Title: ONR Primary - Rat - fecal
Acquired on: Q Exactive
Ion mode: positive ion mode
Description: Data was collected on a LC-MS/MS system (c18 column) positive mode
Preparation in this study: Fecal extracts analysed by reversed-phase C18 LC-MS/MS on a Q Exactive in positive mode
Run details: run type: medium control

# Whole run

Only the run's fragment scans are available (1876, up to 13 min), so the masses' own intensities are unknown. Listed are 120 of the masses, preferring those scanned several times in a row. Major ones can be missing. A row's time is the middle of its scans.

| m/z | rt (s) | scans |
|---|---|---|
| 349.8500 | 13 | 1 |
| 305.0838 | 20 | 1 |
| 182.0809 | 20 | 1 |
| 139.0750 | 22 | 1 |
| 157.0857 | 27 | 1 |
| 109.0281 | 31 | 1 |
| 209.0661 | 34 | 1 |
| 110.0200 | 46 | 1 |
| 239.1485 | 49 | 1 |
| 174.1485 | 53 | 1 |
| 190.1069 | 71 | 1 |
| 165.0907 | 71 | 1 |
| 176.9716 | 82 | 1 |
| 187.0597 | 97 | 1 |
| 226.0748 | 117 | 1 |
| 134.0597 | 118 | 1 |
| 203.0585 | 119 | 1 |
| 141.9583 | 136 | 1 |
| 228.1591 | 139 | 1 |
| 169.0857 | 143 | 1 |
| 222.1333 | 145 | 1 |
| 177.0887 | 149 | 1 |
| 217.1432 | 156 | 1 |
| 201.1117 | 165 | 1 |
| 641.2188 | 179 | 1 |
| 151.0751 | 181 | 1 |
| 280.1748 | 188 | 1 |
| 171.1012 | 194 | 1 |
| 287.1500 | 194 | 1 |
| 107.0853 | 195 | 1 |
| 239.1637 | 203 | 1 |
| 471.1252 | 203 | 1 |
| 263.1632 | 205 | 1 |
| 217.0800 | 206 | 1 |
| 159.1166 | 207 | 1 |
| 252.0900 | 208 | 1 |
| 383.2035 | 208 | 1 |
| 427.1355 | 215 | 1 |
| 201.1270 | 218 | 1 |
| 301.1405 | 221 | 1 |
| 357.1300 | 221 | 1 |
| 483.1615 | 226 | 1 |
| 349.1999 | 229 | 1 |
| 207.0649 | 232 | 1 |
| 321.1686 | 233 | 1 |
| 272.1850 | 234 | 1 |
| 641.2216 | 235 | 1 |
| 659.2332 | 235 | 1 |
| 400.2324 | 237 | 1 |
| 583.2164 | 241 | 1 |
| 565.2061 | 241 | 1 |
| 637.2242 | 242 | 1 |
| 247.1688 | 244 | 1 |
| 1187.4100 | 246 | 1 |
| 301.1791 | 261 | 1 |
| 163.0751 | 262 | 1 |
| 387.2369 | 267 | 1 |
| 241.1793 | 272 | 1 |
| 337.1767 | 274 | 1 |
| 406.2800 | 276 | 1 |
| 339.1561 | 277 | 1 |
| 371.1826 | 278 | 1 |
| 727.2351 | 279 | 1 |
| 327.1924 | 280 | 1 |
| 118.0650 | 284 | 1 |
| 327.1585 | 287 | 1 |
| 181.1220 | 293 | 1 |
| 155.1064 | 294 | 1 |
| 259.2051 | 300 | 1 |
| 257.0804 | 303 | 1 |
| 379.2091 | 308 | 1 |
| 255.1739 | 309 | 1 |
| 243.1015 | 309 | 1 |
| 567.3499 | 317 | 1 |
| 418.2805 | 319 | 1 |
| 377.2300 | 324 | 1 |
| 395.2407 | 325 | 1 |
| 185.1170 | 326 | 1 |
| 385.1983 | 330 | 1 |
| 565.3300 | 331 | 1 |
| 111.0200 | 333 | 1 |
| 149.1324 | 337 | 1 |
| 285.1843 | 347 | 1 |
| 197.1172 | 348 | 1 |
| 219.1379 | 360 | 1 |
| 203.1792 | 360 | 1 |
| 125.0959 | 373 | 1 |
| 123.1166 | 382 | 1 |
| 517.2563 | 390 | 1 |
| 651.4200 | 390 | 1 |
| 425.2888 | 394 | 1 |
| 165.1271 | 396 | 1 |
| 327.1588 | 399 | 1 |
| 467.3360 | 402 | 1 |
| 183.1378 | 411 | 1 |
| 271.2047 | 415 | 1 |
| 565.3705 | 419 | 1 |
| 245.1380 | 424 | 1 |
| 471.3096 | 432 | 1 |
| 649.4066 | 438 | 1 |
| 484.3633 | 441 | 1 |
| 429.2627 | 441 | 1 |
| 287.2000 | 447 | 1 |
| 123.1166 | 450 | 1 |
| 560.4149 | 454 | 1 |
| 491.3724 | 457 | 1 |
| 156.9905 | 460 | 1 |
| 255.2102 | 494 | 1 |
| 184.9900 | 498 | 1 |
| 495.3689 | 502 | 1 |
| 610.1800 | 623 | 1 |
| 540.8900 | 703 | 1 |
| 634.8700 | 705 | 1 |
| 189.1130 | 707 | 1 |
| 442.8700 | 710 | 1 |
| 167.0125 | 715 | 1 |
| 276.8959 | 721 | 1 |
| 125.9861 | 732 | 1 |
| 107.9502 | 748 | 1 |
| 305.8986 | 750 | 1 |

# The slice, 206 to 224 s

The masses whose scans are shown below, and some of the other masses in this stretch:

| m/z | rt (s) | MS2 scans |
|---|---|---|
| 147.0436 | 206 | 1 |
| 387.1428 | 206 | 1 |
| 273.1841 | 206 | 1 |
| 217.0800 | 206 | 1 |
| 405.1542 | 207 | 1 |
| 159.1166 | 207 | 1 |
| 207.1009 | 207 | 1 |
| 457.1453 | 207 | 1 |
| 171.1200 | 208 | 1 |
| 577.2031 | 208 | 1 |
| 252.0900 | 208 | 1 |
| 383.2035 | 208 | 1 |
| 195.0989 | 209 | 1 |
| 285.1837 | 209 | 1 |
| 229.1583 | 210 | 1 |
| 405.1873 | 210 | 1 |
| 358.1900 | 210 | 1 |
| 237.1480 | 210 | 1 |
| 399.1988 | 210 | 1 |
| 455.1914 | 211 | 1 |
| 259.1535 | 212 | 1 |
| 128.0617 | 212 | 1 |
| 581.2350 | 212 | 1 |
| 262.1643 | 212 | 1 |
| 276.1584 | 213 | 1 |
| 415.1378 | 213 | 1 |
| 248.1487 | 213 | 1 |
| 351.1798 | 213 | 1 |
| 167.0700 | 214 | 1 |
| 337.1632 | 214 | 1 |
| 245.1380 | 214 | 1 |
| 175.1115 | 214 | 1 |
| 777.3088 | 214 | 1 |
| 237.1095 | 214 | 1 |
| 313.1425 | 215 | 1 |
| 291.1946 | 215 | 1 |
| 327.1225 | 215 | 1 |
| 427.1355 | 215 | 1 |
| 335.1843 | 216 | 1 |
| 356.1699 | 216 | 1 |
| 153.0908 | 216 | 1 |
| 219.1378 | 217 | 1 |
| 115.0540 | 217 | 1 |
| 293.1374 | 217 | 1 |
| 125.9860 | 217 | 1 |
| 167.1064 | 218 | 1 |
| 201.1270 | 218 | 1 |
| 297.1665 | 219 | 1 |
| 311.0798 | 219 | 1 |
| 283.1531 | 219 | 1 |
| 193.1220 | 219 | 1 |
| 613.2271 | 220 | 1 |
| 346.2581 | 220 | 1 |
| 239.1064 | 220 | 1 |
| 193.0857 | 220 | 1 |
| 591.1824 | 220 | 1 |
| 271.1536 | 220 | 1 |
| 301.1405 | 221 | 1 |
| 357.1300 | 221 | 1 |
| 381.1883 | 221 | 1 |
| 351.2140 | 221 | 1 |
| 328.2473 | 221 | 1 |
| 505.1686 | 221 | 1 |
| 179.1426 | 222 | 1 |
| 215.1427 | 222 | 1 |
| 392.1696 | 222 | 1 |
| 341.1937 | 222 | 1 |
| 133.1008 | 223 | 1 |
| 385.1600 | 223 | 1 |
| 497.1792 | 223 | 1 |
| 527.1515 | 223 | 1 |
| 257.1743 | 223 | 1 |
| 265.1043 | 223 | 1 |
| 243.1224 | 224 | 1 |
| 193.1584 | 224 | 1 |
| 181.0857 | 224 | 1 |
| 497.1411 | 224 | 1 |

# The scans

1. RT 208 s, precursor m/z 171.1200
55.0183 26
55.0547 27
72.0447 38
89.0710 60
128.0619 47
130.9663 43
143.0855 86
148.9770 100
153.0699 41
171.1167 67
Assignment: Ion formula probably C10H19S+. The call may need more than this one scan. Much of the strong signal is not assigned to this ion.

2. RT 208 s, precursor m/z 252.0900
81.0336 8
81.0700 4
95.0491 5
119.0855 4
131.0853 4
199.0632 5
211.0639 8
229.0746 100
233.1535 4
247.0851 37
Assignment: Likely metal adduct ion. Confidence 0.65.

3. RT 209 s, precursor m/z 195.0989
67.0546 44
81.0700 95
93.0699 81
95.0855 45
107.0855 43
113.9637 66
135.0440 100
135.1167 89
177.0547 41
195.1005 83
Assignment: Ion formula probably C9H16NaO3+. The call may need more than this one scan. Confidence 0.73.
Peaks: 67.0546 C5H7+; 81.0700 C6H9+; 93.0699 C7H9+; 95.0855 C7H11+; 107.0855 C8H11+; 195.1005 precursor

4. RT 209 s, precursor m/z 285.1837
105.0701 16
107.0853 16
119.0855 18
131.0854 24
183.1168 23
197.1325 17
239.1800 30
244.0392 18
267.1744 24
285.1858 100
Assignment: Ion formula probably C19H25O2+. Confidence 0.76.
Peaks: 105.0701 C8H9+; 107.0853 C8H11+; 119.0855 C9H11+; 131.0854 C10H11+; 183.1168 C14H15+; 197.1325 C15H17+ (loss of C4H8O2); 239.1800 C18H23+ (loss of CH2O2); 267.1744 C19H23O+ (loss of H2O); 285.1858 precursor

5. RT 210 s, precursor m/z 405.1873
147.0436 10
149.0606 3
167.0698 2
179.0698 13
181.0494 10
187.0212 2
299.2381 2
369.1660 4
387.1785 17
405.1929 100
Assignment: Candidate ion formulas, none certain: C20H30NaO7+, score 0.55. If right, neutral C20H30O7, [M+Na]+. If C20H30NaO7+: peaks explained: 387.1785 C20H28NaO6+, 187.0212 C5H8NaO6+, 181.0494 C9H9O4+, 179.0698 C10H11O3+, 167.0698 C9H11O3+, 149.0606 C9H9O2+, 147.0436 C9H7O2+. Losses from the precursor: H2O to 387.1785, 2 H2O to 369.1660.

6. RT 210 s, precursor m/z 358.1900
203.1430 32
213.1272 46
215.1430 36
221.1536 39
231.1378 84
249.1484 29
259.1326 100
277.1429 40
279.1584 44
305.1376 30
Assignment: No annotation.

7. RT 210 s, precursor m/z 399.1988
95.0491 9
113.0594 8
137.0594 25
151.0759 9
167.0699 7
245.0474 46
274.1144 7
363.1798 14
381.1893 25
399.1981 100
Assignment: Losses from the precursor: H2O to 381.1893. Low-mass fragments fit 113.0594 C6H9O2+, 95.0491 C6H7O+.

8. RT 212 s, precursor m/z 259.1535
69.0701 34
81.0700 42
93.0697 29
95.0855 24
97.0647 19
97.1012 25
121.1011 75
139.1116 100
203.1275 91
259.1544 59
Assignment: Ion formula probably C13H23O5+. Confidence 0.88.
Peaks: 69.0701 C5H9+; 81.0700 C6H9+; 93.0697 C7H9+; 95.0855 C7H11+; 97.0647 C6H9O+; 97.1012 C7H13+; 121.1011 C9H13+; 139.1116 C9H15O+; 203.1275 C10H19O4+ (loss of C3H4O); 259.1544 precursor
Structure candidates for C13H22O5 [M+H]+, most likely first: 10-(oxiran-2-ylmethoxy)-10-oxodecanoic acid, O=C(O)CCCCCCCCC(=O)OCC1CO1: 25%; something else: 75%

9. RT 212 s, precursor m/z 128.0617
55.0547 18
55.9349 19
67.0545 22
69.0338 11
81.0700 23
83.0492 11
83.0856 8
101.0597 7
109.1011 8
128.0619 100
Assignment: Low-mass fragments fit 67.0545 C5H7+.

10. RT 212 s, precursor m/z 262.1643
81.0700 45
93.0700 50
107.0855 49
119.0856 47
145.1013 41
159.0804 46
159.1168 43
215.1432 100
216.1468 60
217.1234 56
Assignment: Ion formula probably C12H24NO5+. A better scan would help confirm this. Confidence 0.78.
Peaks: 81.0700 C6H9+; 93.0700 C7H9+; 107.0855 C8H11+; 119.0856 C9H11+; 145.1013 C11H13+; 159.0804 C11H11O+

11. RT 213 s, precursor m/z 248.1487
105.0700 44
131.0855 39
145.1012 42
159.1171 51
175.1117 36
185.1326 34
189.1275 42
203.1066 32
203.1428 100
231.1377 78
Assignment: Ion formula probably C11H22NO5+. The call may need more than this one scan.

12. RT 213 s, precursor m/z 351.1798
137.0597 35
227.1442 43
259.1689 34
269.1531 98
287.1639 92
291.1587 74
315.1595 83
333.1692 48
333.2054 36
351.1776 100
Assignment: Likely formula C19H26O6 ([M+H]+, ion C19H27O6+). Confidence 0.74.
Peaks: 137.0597 C8H9O2+; 259.1689 C17H23O2+ (loss of C2H4O4); 269.1531 C18H21O2+; 287.1639 C18H23O3+ (loss of CH2O2 + H2O); 291.1587 C17H23O4+ (loss of C2H4O2); 315.1595 C19H23O4+ (loss of 2 H2O); 333.1692 C19H25O5+ (loss of H2O); 351.1776 precursor

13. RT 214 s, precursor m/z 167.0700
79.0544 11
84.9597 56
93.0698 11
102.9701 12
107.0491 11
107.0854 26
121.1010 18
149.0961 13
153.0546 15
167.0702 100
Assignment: The ion is C9H11O3+.

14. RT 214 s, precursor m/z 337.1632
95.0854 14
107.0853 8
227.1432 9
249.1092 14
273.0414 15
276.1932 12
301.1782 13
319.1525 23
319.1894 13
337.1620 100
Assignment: Losses from the precursor: H2O to 319.1525. Low-mass fragments fit 107.0853 C8H11+, 95.0854 C7H11+.

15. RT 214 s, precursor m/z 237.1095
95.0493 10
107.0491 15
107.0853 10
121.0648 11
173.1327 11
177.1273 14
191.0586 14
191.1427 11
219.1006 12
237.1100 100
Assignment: Ion formula probably C11H18NaO4+. The call may need more than this one scan. Confidence 0.68.
Peaks: 95.0493 C6H7O+; 107.0491 C7H7O+; 107.0853 C8H11+; 121.0648 C8H9O+; 237.1100 precursor

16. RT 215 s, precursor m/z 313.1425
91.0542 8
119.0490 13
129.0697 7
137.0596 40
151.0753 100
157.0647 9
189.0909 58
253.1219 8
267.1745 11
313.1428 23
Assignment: Level 3: related to the [M+H-H2O]+ ion of 1-(4-hydroxy-3-methoxyphenyl)-6-methoxy-2,3-dimethyl-3,4-dihydro-1H-naphthalene-2,7-diol, COc1cc(C2c3cc(O)c(OC)cc3CC(C)C2(C)O)ccc1O, with -CH2 (-14.0157 Da). 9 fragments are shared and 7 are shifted. That gives C19H21O4+. The formula is firmer than the structure.
Peaks: 91.0542 C7H7+; 119.0490 C8H7O+; 129.0697 C10H9+; 137.0596 C8H9O2+; 151.0753 C9H11O2+; 157.0647 C11H9O+; 189.0909 C12H13O2+; 313.1428 precursor

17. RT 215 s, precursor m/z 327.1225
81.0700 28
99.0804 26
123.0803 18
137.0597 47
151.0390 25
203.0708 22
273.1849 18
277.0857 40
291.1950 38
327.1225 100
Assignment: The ion is C19H19O5+. Confidence 0.99.
Peaks: 81.0700 C6H9+; 99.0804 C6H11O+; 123.0803 C8H11O+; 137.0597 C8H9O2+; 151.0390 C8H7O3+; 203.0708 C12H11O3+; 277.0857 C18H13O3+; 327.1225 precursor

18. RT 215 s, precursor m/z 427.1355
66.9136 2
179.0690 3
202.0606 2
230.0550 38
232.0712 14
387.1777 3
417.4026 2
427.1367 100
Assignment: Likely formula C21H24O8 ([M+Na]+, ion C21H24NaO8+). A better scan would help confirm this. Confidence 0.89.
Peaks: 230.0550 C11H11NaO4+•; 232.0712 C11H13NaO4+•; 427.1367 precursor
Structure candidates for C21H24O8 [M+Na]+, most likely first: COc1cc(C=CCO)ccc1OC(CO)C(=O)c1cc(OC)c(O)c(OC)c1 (in silico): 13%; Nitidanin, COc1cc(C2Oc3cc(C=CCO)cc(OC)c3OC2CO)cc(OC)c1O: 3%; something else: 84%

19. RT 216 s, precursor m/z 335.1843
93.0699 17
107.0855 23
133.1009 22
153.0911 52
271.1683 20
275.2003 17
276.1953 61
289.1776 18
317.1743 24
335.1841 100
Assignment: The ion is C19H27O5+. A better scan would help confirm this. Confidence 0.94.
Peaks: 93.0699 C7H9+; 107.0855 C8H11+; 133.1009 C10H13+; 153.0911 C9H13O2+; 271.1683 C18H23O2+ (loss of CH2O2 + H2O); 317.1743 C19H25O4+ (loss of H2O); 335.1841 precursor

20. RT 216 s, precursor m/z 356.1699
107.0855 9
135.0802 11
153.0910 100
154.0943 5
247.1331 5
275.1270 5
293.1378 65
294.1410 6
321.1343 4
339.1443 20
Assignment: Likely formula C17H22O7 ([M+NH4]+, ion C17H26NO7+). Confidence 0.98.
Peaks: 107.0855 C8H11+; 135.0802 C9H11O+; 153.0910 C9H13O2+; 247.1331 C15H19O3+; 275.1270 C16H19O4+; 293.1378 C16H21O5+ (loss of CH5NO2); 339.1443 C17H23O7+ (loss of NH3)

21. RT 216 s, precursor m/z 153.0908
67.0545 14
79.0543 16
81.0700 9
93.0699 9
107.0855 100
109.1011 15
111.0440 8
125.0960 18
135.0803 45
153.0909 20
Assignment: The ion is C9H13O2+. Confidence 1.00.
Peaks: 67.0545 C5H7+ (loss of C4H6O2); 79.0543 C6H7+ (loss of C3H6O2); 81.0700 C6H9+ (loss of C3H4O2); 93.0699 C7H9+ (loss of C2H4O2); 107.0855 C8H11+ (loss of CH2O2); 109.1011 C8H13+ (loss of CO2); 111.0440 C6H7O2+ (loss of C3H6); 125.0960 C8H13O+ (loss of CO); 135.0803 C9H11O+ (loss of H2O); 153.0909 precursor

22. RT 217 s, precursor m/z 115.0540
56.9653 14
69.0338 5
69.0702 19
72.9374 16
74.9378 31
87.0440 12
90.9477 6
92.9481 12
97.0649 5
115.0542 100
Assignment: The ion is C9H7+. This ion alone may not settle the call.

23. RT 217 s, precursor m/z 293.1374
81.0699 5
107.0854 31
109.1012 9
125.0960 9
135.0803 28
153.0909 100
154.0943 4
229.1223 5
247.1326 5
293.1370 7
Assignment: Ion formula probably C16H21O5+. Confidence 0.80.
Peaks: 81.0699 C6H9+; 107.0854 C8H11+; 109.1012 C8H13+; 125.0960 C8H13O+; 135.0803 C9H11O+; 153.0909 C9H13O2+; 229.1223 C15H17O2+ (loss of CH2O2 + H2O); 247.1326 C15H19O3+ (loss of CH2O2); 293.1370 precursor

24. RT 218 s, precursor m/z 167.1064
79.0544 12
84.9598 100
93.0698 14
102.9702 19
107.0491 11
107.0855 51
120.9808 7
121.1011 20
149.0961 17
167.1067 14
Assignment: Likely formula C10H14O2 ([M+H]+, ion C10H15O2+). Confidence 0.82.
Peaks: 79.0544 C6H7+ (loss of C4H8O2); 93.0698 C7H9+ (loss of C3H6O2); 107.0491 C7H7O+ (loss of C3H8O); 107.0855 C8H11+ (loss of C2H4O2); 121.1011 C9H13+ (loss of CH2O2); 149.0961 C10H13O+ (loss of H2O); 167.1067 precursor

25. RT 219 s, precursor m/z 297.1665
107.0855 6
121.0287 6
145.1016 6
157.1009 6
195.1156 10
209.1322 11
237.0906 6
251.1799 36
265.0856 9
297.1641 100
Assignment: Candidate ion formulas, none certain: C20H25S+, score 0.69. If C20H25S+: peaks explained: 251.1799 C19H23+, 209.1322 C16H17+, 157.1009 C12H13+, 145.1016 C11H13+, 107.0855 C8H11+.

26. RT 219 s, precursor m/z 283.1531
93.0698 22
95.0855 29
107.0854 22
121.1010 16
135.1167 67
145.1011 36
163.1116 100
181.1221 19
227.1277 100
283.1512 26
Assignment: Likely formula C15H22O5 ([M+H]+, ion C15H23O5+). Confidence 0.81.
Peaks: 93.0698 C7H9+; 95.0855 C7H11+; 107.0854 C8H11+; 121.1010 C9H13+; 135.1167 C10H15+; 145.1011 C11H13+; 163.1116 C11H15O+; 181.1221 C11H17O2+; 227.1277 C12H19O4+ (loss of C3H4O); 283.1512 precursor

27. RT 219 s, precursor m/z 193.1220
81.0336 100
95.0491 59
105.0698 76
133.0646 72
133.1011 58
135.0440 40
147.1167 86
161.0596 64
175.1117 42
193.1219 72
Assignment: [M+H-H2O]+ of C12H18O3; a weak lead is Jasmonic acid, CCC=CCC1C(=O)CCC1CC(=O)O or something close to it. Confidence 0.63.
Peaks: 81.0336 C5H5O+; 95.0491 C6H7O+ (loss of C6H10O); 105.0698 C8H9+ (loss of C4H8O2); 133.0646 C9H9O+ (loss of C3H8O); 133.1011 C10H13+ (loss of C2H4O2); 135.0440 C8H7O2+ (loss of C4H10); 147.1167 C11H15+ (loss of CH2O2); 175.1117 C12H15O+ (loss of H2O); 193.1219 precursor
Structure candidates for C12H18O3 [M+H-H2O]+, most likely first: Jasmonic acid, CCC=CCC1C(=O)CCC1CC(=O)O: 13%; something else: 87%

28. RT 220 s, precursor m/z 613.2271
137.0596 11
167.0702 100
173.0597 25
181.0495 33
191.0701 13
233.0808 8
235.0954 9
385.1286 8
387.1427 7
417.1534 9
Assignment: Ion formula probably C32H37O12+. Confidence 0.82. Likely class: Furanoid lignans.
Peaks: 137.0596 C8H9O2+; 167.0702 C9H11O3+; 173.0597 C11H9O2+; 181.0495 C9H9O4+; 191.0701 C11H11O3+; 233.0808 C13H13O4+; 235.0954 C13H15O4+; 385.1286 C21H21O7+; 387.1427 C21H23O7+; 417.1534 C22H25O8+

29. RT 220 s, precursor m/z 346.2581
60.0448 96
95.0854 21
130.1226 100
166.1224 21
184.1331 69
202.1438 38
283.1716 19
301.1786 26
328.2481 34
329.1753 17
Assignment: Likely formula C18H35NO5 ([M+H]+, ion C18H36NO5+). Confidence 0.82.
Peaks: 60.0448 C2H6NO+; 95.0854 C7H11+; 130.1226 C7H16NO+; 166.1224 C10H16NO+; 184.1331 C10H18NO2+; 202.1438 C10H20NO3+; 328.2481 C18H34NO4+ (loss of H2O)

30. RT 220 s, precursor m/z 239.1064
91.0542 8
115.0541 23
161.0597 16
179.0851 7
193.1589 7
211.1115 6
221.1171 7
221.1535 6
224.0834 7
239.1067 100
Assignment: Ion formula probably C16H15O2+. Confidence 0.86.
Peaks: 91.0542 C7H7+; 115.0541 C9H7+; 161.0597 C10H9O2+ (loss of C6H6); 179.0851 C14H11+ (loss of C2H4O2); 211.1115 C15H15O+ (loss of CO); 224.0834 C15H12O2+•; 239.1067 precursor

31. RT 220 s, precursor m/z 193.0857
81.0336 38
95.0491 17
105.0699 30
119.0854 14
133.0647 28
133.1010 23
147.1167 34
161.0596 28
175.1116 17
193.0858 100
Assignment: The ion is C11H13O3+. Confidence 1.00.
Peaks: 81.0336 C5H5O+; 95.0491 C6H7O+ (loss of C5H6O2); 105.0699 C8H9+ (loss of C3H4O3); 119.0854 C9H11+ (loss of C2H2O3); 133.0647 C9H9O+ (loss of C2H4O2); 161.0596 C10H9O2+ (loss of CH4O); 193.0858 precursor

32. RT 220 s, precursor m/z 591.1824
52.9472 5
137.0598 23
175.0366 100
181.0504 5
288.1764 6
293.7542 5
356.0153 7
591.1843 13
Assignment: Low-mass fragments fit 137.0598 C8H9O2+.

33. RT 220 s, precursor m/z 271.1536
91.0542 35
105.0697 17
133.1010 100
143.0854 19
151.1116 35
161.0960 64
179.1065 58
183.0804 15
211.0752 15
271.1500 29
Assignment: The ion is C14H23O5+. Confidence 0.99.
Peaks: 91.0542 C7H7+; 105.0697 C8H9+; 133.1010 C10H13+; 143.0854 C11H11+; 151.1116 C10H15O+; 161.0960 C11H13O+; 179.1065 C11H15O2+ (loss of C3H8O3); 183.0804 C13H11O+

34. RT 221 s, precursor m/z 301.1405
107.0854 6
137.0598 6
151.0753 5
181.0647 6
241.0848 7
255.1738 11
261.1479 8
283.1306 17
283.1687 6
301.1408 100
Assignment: Ion formula probably C16H22NaO4+. Confidence 0.83.
Peaks: 107.0854 C8H11+; 137.0598 C8H9O2+; 151.0753 C9H11O2+; 181.0647 C13H9O+; 261.1479 C16H21O3+ (loss of HNaO); 283.1306 C16H20NaO3+ (loss of H2O); 301.1408 precursor

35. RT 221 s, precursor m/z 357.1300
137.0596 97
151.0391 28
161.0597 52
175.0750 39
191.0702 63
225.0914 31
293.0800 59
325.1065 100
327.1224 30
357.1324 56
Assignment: Low-mass fragments fit 137.0596 C8H9O2+.

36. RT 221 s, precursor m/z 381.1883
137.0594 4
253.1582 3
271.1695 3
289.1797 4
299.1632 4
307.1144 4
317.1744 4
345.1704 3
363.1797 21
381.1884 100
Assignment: Ion formula probably C18H30NaO7+. This ion alone may not settle the call.

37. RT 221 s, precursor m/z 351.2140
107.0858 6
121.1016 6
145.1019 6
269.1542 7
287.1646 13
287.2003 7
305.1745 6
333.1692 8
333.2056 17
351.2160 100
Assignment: The ion is C18H32NaO5+. This ion alone may not settle the call. Confidence 0.97.
Peaks: 107.0858 C8H11+; 121.1016 C9H13+; 145.1019 C11H13+; 351.2160 precursor

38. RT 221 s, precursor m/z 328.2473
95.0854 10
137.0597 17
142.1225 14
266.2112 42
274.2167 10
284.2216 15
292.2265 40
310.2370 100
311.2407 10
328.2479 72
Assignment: Elutes with scan 29, and together they fit one molecule, C18H35NO5, as [M+H]+ there and [M+H-H2O]+ here. That would make the ion C18H34NO4+.
Peaks: 95.0854 C7H11+; 137.0597 C8H9O2+; 142.1225 C8H16NO+; 266.2112 C16H28NO2+ (loss of C2H6O2); 274.2167 C18H28NO+ (loss of 3 H2O); 284.2216 C16H30NO3+ (loss of C2H4O); 292.2265 C18H30NO2+ (loss of 2 H2O); 310.2370 C18H32NO3+ (loss of H2O); 328.2479 precursor

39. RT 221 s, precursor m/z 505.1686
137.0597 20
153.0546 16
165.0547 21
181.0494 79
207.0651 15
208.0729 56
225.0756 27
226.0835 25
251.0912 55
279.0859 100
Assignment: Ion formula probably C25H29O11+. Confidence 0.82.
Peaks: 137.0597 C8H9O2+; 153.0546 C8H9O3+; 165.0547 C9H9O3+; 181.0494 C9H9O4+; 207.0651 C11H11O4+; 208.0729 C11H12O4+•; 225.0756 C11H13O5+; 226.0835 C11H14O5+•; 251.0912 C13H15O5+; 279.0859 C14H15O6+

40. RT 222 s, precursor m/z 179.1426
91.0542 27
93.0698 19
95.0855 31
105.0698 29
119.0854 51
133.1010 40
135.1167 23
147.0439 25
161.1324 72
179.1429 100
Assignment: The ion is C12H19O+. Confidence 1.00.
Peaks: 91.0542 C7H7+ (loss of C5H12O); 93.0698 C7H9+ (loss of C5H10O); 95.0855 C7H11+ (loss of C5H8O); 105.0698 C8H9+ (loss of C4H10O); 119.0854 C9H11+ (loss of C3H8O); 133.1010 C10H13+ (loss of C2H6O); 135.1167 C10H15+ (loss of C2H4O); 161.1324 C12H17+ (loss of H2O); 179.1429 precursor

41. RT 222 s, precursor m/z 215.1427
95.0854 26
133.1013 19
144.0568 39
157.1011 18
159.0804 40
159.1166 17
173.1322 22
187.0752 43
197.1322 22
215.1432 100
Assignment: The ion is C15H19O+. Confidence 1.00.
Peaks: 95.0854 C7H11+; 133.1013 C10H13+ (loss of C5H6O); 144.0568 C10H8O+•; 157.1011 C12H13+ (loss of C3H6O); 159.0804 C11H11O+ (loss of C4H8); 159.1166 C12H15+ (loss of C3H4O); 173.1322 C13H17+ (loss of C2H2O); 197.1322 C15H17+ (loss of H2O); 215.1432 precursor

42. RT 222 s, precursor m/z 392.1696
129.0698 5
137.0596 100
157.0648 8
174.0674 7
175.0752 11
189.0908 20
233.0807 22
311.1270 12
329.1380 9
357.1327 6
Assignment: Nortrachelogenin, C20H22O7, [M+NH4]+, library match (level 2). SMILES COc1cc(CC2COC(=O)C2(O)Cc2ccc(O)c(OC)c2)ccc1O.
Peaks: 129.0698 C10H9+; 137.0596 C8H9O2+ (*Cc1ccc(O)c(OC)c1); 157.0648 C11H9O+; 175.0752 C11H11O2+; 189.0908 C12H13O2+; 233.0807 C13H13O4+; 311.1270 C19H19O4+; 329.1380 C19H21O5+ (loss of CH5NO2); 357.1327 C20H21O6+ (loss of H2O + NH3)

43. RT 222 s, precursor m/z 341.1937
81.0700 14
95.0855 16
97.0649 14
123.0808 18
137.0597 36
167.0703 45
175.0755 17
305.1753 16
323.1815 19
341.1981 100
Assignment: Low-mass fragments fit 137.0597 C8H9O2+, 123.0808 C8H11O+, 97.0649 C6H9O+, 95.0855 C7H11+, 81.0700 C6H9+.

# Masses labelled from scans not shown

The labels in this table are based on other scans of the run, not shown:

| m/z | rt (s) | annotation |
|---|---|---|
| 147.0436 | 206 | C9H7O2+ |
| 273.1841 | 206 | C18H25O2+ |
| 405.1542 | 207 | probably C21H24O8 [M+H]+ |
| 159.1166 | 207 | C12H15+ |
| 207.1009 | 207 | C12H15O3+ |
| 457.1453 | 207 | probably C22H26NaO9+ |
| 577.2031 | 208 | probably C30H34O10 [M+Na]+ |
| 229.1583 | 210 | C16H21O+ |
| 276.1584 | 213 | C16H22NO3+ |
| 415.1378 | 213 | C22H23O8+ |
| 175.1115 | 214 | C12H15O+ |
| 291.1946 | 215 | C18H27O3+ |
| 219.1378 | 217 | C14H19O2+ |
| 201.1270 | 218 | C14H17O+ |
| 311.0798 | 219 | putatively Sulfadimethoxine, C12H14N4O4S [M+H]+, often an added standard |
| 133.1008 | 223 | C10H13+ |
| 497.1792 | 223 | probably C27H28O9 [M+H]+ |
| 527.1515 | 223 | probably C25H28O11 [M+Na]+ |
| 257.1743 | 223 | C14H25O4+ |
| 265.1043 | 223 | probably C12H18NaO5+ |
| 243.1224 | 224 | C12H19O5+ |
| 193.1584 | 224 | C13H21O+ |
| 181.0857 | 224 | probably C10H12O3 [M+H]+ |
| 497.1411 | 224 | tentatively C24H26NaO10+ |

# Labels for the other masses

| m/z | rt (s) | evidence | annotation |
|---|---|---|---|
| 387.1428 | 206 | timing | probably [M+H-H2O]+ of the molecule that gives 405.1542 (C21H24O8) |
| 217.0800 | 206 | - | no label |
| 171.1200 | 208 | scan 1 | tentatively C10H19S+ (the spectrum may be mixed) |
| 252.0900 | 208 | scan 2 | probably a metal adduct ion |
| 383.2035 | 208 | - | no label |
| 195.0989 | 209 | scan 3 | tentatively C9H16NaO3+ |
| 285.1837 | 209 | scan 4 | tentatively C19H25O2+ |
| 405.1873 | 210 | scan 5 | no label |
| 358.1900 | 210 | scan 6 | no label |
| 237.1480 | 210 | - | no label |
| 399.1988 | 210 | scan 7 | no label |
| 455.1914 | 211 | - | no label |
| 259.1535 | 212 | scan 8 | tentatively C13H23O5+ |
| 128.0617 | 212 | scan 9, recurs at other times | no label (perhaps background, or a peak's tail) |
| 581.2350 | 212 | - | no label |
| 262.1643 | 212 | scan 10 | tentatively C12H24NO5+ |
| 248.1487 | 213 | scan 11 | tentatively C11H22NO5+ |
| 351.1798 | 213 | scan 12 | probably C19H26O6 [M+H]+ |
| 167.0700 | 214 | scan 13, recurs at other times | probably C9H11O3+ (perhaps background, or a peak's tail) |
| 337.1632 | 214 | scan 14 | no label |
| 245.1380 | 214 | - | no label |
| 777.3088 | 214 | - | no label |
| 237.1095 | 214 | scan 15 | tentatively C11H18NaO4+ |
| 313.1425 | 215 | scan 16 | C19H21O4+ |
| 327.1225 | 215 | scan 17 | C19H19O5+ |
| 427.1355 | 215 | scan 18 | probably C21H24O8 [M+Na]+ |
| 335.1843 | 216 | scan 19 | probably C19H27O5+ |
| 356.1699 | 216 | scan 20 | probably C17H22O7 [M+NH4]+ |
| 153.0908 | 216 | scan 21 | C9H13O2+ |
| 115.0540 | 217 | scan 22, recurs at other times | probably C9H7+ (perhaps background, or a peak's tail) |
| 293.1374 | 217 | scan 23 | tentatively C16H21O5+ |
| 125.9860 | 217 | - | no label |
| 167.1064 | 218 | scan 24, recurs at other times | probably C10H14O2 [M+H]+ (perhaps background, or a peak's tail) |
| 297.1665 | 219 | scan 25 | no label |
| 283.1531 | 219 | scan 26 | probably C15H22O5 [M+H]+ |
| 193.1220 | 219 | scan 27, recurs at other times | tentatively Jasmonic acid or an isomer, C12H18O3 [M+H-H2O]+ (perhaps background, or a peak's tail) |
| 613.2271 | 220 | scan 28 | tentatively C32H37O12+ |
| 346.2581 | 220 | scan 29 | probably C18H35NO5 [M+H]+ |
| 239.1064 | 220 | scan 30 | tentatively C16H15O2+ |
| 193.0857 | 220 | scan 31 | C11H13O3+ |
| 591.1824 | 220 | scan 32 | no label |
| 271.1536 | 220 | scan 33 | C14H23O5+ |
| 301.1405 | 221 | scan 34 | tentatively C16H22NaO4+ |
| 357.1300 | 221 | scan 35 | no label |
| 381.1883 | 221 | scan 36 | tentatively C18H30NaO7+ |
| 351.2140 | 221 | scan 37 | probably C18H32NaO5+ |
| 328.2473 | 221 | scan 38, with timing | probably [M+H-H2O]+ of the molecule that gives 346.2581 (C18H35NO5) |
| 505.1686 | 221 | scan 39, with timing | probably [M+H]+ of the molecule that gives 527.1515 (C25H28O11) |
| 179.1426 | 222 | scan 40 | C12H19O+ |
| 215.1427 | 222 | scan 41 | C15H19O+ |
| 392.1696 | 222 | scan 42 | putatively Nortrachelogenin, C20H22O7 [M+NH4]+ |
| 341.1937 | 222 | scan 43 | no label |
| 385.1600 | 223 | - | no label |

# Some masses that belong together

- At 207 s, 2 masses probably come from one molecule, C21H24O8: 405.1542 [M+H]+ and 387.1428 [M+H-H2O]+.
- At 220 s, 2 masses probably come from one molecule, C18H35NO5: 346.2581 [M+H]+ and 328.2473 [M+H-H2O]+.
- At 223 s, 2 masses probably come from one molecule, C25H28O11: 527.1515 [M+Na]+ and 505.1686 [M+H]+.